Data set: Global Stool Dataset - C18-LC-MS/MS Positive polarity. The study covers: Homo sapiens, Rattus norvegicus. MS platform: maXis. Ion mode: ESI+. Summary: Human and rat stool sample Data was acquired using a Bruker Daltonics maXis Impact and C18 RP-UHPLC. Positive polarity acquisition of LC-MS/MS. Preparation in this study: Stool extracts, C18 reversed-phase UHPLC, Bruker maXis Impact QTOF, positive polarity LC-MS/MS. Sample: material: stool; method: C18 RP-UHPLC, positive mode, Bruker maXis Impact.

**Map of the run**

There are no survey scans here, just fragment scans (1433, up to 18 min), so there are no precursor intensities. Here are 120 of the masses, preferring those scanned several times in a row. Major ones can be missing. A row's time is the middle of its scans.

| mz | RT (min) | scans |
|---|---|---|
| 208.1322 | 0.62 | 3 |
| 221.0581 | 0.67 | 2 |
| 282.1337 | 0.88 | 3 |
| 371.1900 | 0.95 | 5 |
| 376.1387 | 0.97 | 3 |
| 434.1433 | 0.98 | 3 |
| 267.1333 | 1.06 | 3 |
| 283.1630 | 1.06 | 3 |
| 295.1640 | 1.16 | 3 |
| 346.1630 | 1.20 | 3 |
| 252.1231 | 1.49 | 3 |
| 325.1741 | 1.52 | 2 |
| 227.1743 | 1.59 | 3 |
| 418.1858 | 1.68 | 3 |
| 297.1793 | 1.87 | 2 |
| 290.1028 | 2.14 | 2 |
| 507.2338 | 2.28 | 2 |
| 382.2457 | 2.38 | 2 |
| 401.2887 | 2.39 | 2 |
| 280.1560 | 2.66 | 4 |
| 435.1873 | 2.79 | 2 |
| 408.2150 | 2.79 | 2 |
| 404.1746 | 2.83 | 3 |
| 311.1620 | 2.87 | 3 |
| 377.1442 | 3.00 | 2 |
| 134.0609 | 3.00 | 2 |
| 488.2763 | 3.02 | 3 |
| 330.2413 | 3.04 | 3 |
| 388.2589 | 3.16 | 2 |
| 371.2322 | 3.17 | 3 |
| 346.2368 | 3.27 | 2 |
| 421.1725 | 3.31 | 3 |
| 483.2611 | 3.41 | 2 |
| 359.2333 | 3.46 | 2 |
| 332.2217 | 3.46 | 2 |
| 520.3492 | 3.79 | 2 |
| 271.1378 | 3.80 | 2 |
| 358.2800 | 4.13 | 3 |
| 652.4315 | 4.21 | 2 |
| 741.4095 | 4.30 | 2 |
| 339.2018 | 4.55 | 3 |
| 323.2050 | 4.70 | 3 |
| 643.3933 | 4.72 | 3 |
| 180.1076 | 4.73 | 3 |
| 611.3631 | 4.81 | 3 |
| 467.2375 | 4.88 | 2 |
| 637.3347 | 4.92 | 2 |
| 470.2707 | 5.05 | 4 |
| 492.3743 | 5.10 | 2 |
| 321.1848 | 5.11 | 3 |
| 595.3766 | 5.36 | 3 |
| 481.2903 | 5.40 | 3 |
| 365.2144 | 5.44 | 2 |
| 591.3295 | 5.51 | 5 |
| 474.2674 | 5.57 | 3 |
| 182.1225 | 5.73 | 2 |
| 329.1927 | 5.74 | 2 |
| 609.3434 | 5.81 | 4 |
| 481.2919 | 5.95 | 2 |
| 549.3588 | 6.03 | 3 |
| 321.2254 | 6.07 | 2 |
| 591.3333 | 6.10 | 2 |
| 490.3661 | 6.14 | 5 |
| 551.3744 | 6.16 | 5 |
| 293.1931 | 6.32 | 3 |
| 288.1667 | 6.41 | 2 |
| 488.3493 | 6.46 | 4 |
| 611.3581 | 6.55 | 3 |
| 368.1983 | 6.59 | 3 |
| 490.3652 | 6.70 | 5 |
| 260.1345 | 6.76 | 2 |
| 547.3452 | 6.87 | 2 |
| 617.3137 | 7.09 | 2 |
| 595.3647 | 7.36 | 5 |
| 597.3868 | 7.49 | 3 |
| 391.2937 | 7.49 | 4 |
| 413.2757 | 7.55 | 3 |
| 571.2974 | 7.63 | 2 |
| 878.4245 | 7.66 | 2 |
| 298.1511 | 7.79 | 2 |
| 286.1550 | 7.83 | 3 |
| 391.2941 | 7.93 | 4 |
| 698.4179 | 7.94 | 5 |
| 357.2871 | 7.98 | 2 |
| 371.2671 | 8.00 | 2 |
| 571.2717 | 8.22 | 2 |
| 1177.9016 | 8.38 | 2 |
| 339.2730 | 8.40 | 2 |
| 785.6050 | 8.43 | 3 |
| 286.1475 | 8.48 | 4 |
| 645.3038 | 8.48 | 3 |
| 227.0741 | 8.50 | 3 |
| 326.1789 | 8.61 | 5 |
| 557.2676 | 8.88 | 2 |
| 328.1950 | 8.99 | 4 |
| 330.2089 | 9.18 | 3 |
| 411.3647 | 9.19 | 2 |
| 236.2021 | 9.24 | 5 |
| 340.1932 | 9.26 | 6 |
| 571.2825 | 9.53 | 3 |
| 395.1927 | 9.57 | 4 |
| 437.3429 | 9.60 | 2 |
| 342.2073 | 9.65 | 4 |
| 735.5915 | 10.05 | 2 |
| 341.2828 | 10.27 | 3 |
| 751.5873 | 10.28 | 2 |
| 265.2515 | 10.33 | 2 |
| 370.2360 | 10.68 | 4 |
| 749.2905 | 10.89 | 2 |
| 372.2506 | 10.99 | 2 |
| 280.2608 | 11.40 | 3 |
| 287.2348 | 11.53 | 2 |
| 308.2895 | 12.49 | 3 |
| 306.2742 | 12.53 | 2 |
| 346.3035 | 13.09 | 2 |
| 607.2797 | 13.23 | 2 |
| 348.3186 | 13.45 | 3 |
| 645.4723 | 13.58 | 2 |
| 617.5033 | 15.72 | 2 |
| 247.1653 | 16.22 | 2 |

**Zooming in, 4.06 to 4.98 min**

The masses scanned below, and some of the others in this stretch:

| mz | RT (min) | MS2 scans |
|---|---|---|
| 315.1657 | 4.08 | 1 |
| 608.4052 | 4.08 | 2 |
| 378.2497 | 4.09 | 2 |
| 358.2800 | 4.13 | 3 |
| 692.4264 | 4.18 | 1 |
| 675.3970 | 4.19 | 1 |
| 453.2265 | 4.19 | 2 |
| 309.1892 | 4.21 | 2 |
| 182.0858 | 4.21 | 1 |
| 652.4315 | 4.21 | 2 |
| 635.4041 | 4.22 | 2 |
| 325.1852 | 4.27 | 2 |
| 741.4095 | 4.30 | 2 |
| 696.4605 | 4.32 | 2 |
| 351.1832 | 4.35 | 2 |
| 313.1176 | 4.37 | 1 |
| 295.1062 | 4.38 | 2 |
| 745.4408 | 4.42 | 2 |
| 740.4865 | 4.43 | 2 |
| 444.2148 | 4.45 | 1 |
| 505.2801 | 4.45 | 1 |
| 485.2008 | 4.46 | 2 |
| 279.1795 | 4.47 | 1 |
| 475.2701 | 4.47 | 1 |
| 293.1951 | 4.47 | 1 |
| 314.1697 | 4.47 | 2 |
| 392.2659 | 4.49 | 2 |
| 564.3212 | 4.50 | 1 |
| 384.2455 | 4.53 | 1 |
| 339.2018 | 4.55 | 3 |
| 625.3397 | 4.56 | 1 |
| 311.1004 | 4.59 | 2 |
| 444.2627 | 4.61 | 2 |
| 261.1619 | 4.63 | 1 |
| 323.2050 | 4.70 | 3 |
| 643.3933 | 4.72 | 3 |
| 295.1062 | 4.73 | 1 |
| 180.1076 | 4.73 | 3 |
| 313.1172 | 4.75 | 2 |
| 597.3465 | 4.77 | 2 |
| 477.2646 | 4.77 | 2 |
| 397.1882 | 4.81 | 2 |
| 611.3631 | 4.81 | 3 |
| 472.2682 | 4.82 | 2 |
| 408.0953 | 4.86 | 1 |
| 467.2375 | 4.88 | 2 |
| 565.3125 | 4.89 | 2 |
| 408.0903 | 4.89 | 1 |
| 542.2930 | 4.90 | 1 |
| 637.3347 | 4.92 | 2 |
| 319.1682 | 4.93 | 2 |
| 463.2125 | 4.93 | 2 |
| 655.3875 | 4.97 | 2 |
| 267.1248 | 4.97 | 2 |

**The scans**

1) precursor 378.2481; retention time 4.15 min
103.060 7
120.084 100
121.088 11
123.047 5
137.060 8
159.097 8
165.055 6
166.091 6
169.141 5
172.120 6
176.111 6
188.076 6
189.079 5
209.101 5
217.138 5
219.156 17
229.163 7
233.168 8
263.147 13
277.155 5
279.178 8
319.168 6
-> Best ion formula, uncertain: C22H36NO2S+. This scan alone may not settle the call. Estimated probability 0.69.
Structure candidates for C22H35NO2S [M+H]+, most likely first: 3-phenyl-2-(tridecanethioylamino)propanoic acid, CCCCCCCCCCCCC(=S)NC(Cc1ccccc1)C(=O)O 24% | not listed 76%
Annotated peaks: m/z 279.178 C17H27OS+ loss of C5H9NO | m/z 263.147 C16H23OS+ | m/z 229.163 C13H25OS+ | m/z 176.111 C8H18NOS+ | m/z 166.091 C6H16NO2S+ | m/z 137.060 C8H9O2+ | m/z 123.047 C4H11O2S+ | m/z 120.084 C5H14NS+

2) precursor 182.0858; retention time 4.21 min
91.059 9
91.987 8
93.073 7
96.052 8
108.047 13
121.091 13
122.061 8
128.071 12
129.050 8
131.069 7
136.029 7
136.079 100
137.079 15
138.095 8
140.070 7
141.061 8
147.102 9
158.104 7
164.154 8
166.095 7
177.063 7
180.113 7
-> Precursor loses CH2O2 to 136.079. Candidate ion formulas, none certain: C6H16NO3S+ 0.13. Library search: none.

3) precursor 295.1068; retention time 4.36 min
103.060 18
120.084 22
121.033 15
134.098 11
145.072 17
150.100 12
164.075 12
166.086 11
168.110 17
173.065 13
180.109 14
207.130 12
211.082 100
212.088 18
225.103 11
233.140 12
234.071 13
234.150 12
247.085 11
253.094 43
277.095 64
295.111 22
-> Best ion formula, uncertain: C17H15N2O3+. Much of the strong signal is not assigned to this ion.

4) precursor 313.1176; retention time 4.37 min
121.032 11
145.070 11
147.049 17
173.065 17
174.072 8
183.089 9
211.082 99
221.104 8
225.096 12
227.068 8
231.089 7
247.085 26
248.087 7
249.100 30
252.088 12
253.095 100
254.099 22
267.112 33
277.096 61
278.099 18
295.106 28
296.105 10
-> Best ion formula, uncertain: C17H17N2O4+. Estimated probability 0.71.
Annotated peaks: m/z 295.106 C17H15N2O3+ loss of H2O | m/z 277.096 C17H13N2O2+ loss of 2 H2O | m/z 267.112 C16H15N2O2+ loss of CH2O2 | m/z 253.095 C15H13N2O2+ loss of C2H4O2 | m/z 249.100 C16H13N2O+ loss of CH2O2 + H2O | m/z 247.085 C16H11N2O+ | m/z 231.089 C16H11N2+ | m/z 227.068 C14H11O3+ loss of C3H6N2O

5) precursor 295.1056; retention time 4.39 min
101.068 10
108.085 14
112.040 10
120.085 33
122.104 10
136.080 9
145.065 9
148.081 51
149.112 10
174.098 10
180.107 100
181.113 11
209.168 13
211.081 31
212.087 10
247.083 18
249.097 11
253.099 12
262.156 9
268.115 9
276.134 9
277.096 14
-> Precursor loses H2O to 277.096. Low-mass fragments fit 112.040 C5H6NO2+. No confident formula. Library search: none.

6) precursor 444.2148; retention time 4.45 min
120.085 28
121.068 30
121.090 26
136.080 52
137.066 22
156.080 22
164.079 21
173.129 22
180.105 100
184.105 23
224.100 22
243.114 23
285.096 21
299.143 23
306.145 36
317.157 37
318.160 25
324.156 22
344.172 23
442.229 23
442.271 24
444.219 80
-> Low-mass fragments fit 156.080 C11H10N+. No confident formula. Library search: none.

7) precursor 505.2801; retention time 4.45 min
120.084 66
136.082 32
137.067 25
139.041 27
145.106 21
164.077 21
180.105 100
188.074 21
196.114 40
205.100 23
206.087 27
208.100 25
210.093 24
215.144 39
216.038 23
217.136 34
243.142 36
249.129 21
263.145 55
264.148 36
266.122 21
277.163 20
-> Best ion formula, uncertain: C24H45N2O5S2+. This spectrum alone may not be enough to confirm it. Estimated probability 0.64.
Annotated peaks: m/z 263.145 C16H23OS+ | m/z 249.129 C15H21OS+ | m/z 243.142 C13H23O2S+ | m/z 217.136 C10H21N2OS+ | m/z 215.144 C15H19O+ | m/z 210.093 C11H16NOS+ | m/z 208.100 C8H18NO3S+ | m/z 196.114 C11H18NS+ | m/z 188.074 C8H14NO2S+ | m/z 180.105 C7H18NO2S+ | m/z 120.084 C5H14NS+

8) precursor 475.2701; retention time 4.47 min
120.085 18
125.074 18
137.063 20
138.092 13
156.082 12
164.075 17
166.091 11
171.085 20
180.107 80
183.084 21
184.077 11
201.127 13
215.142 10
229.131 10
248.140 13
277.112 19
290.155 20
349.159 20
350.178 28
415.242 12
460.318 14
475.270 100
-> Low-mass fragments fit 138.092 C8H12NO+. No confident formula. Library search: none.

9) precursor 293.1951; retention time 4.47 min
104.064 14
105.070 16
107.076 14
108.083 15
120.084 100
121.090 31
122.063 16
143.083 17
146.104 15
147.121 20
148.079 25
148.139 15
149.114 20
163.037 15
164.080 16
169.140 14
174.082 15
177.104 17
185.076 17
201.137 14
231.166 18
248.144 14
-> Low-mass fragments fit 105.070 C8H9+. No confident formula. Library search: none.

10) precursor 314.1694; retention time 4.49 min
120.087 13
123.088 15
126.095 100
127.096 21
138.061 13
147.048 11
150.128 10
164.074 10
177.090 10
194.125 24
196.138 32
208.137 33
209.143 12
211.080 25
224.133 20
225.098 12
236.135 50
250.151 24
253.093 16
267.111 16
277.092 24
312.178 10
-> Low-mass fragments fit 150.128 C10H16N+. No confident formula. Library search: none.

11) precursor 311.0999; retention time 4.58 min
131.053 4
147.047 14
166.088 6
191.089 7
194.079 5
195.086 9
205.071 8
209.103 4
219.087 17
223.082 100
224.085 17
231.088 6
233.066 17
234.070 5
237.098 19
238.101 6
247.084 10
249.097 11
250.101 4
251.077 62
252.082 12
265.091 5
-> Precursor loses C2H4O2 to 251.077, C2H2O3 to 237.098. No confident formula. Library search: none.

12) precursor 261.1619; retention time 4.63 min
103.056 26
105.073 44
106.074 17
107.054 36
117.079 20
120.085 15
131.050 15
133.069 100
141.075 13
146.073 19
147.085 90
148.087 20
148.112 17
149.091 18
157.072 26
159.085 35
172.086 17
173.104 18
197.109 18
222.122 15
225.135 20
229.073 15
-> No confident formula. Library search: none.

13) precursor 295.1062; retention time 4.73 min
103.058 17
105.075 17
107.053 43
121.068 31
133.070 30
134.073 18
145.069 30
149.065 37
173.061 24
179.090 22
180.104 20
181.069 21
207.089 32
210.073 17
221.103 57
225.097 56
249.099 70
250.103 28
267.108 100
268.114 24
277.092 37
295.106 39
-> Precursor loses CH2O2 to 249.099. No confident formula. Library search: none.

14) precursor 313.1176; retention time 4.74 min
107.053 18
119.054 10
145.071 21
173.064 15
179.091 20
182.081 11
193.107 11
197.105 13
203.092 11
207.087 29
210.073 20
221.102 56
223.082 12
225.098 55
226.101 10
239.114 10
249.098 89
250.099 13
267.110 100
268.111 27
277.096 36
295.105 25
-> Precursor loses H2O to 295.105, 2 H2O to 277.096, CH2O2 to 267.110. No confident formula. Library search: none.

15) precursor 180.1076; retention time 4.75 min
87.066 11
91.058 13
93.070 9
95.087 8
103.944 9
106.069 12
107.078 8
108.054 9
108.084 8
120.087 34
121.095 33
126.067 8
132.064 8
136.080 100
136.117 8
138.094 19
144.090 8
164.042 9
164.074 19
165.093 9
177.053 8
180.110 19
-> Precursor loses C2H4O2 to 120.087. No confident formula. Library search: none.

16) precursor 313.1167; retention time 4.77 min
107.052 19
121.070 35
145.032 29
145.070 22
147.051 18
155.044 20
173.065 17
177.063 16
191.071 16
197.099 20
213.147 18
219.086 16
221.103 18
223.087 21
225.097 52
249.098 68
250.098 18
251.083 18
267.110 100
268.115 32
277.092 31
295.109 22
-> Best ion formula, uncertain: C17H17N2O4+.

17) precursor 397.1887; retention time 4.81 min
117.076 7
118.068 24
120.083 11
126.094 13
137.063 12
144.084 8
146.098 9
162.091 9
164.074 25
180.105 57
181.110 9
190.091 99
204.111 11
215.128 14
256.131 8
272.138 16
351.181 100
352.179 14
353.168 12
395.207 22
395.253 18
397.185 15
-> Best ion formula, uncertain: C21H30KN2O3+. Another ion of the same compound would help confirm this. Much of the strong signal is not assigned to this ion.

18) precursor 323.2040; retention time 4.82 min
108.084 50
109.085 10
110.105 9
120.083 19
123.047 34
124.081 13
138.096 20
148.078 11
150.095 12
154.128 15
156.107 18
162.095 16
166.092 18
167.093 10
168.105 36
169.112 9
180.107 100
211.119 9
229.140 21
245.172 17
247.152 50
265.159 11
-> No confident formula. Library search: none.

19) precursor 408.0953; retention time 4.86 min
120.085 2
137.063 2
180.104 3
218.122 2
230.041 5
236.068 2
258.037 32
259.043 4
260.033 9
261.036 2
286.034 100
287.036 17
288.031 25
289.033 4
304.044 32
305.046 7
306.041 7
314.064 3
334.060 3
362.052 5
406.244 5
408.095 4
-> Candidate ion formulas, none certain: C17H19N3O7P+ 0.16. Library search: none.

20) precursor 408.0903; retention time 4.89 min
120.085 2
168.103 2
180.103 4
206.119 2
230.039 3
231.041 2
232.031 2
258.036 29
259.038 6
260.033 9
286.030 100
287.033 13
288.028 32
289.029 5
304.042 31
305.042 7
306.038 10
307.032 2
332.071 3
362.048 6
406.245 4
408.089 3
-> No confident formula. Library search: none.

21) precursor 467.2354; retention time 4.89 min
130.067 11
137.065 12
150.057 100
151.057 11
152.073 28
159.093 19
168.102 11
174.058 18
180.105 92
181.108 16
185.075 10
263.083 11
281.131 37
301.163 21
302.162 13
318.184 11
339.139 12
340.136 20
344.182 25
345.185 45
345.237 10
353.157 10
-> No confident formula. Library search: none.

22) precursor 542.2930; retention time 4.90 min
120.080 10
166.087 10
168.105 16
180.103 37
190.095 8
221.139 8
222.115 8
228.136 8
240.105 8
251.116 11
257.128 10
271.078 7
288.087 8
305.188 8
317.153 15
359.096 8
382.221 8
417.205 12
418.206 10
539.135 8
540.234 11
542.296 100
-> Low-mass fragments fit 120.080 C8H10N+. Often a marker: 120.080 (phenylalanine immonium); isomers are possible. No confident formula. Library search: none.

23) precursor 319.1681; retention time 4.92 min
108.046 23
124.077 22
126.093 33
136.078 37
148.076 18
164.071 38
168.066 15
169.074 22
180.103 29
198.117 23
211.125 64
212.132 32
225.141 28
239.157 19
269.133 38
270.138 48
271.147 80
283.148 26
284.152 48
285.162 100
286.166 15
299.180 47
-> Precursor loses 2 H2O to 283.148. No confident formula. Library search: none.

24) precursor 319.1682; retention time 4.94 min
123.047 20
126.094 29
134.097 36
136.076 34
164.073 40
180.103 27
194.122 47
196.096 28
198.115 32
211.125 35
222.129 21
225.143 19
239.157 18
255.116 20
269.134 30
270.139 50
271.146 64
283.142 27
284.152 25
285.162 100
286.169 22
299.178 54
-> Low-mass fragments fit 134.097 C9H12N+. No confident formula. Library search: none.

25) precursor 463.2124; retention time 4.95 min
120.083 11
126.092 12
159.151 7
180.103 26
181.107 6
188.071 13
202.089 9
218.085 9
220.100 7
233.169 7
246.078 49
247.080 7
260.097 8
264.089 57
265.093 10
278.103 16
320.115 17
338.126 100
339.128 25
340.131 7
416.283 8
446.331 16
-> Low-mass fragments fit 126.092 C7H12NO+. No confident formula. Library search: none.

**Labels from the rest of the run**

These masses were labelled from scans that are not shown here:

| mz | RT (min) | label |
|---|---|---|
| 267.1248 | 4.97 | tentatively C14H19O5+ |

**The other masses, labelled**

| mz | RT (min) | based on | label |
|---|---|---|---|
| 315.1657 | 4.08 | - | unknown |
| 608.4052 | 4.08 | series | probably an ethoxylated polymer, in a series 44.026 Da apart in neutral mass |
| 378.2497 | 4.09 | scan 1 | tentatively C22H36NO2S+ |
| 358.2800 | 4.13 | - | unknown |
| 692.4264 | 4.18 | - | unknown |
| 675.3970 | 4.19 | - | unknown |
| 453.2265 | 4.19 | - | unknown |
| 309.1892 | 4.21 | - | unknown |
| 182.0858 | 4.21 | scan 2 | unknown |
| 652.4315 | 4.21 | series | probably an ethoxylated polymer, in a series 44.026 Da apart in neutral mass |
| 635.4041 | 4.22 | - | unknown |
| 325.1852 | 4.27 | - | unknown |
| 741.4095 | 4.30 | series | probably an ethoxylated polymer, in a series 44.026 Da apart in neutral mass |
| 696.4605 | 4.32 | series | probably an ethoxylated polymer, in a series 44.026 Da apart in neutral mass |
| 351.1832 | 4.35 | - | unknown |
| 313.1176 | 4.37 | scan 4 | tentatively C17H17N2O4+ |
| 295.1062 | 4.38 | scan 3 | tentatively C17H15N2O3+ (the spectrum may be mixed) |
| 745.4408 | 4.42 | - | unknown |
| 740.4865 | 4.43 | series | probably an ethoxylated polymer, in a series 44.026 Da apart in neutral mass |
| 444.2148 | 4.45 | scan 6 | unknown |
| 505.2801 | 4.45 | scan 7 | tentatively C24H45N2O5S2+ |
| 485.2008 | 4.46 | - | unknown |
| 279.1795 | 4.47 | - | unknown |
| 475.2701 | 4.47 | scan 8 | unknown |
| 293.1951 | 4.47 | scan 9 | unknown |
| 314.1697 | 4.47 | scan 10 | unknown |
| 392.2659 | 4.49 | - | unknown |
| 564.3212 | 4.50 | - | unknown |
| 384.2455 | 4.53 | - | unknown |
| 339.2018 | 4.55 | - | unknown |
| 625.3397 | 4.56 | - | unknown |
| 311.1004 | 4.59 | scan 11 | unknown |
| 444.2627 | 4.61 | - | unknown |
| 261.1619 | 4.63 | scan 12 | unknown |
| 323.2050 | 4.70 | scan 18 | unknown |
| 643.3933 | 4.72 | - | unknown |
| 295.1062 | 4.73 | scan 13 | unknown |
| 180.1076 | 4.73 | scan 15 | unknown |
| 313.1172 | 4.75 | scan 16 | tentatively C17H17N2O4+ |
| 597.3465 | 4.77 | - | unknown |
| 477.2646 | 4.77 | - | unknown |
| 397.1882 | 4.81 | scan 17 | tentatively C21H30KN2O3+ (the spectrum may be mixed) |
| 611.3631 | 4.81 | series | probably an ethoxylated polymer, in a series 44.026 Da apart in neutral mass |
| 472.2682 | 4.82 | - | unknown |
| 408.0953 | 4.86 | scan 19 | unknown |
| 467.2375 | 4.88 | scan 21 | unknown |
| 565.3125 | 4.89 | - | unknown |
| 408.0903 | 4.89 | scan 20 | unknown |
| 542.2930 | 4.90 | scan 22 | unknown |
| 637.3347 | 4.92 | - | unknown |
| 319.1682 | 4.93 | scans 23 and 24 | unknown |
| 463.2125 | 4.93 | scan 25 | unknown |
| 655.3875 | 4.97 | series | probably an ethoxylated polymer, in a series 44.026 Da apart in neutral mass |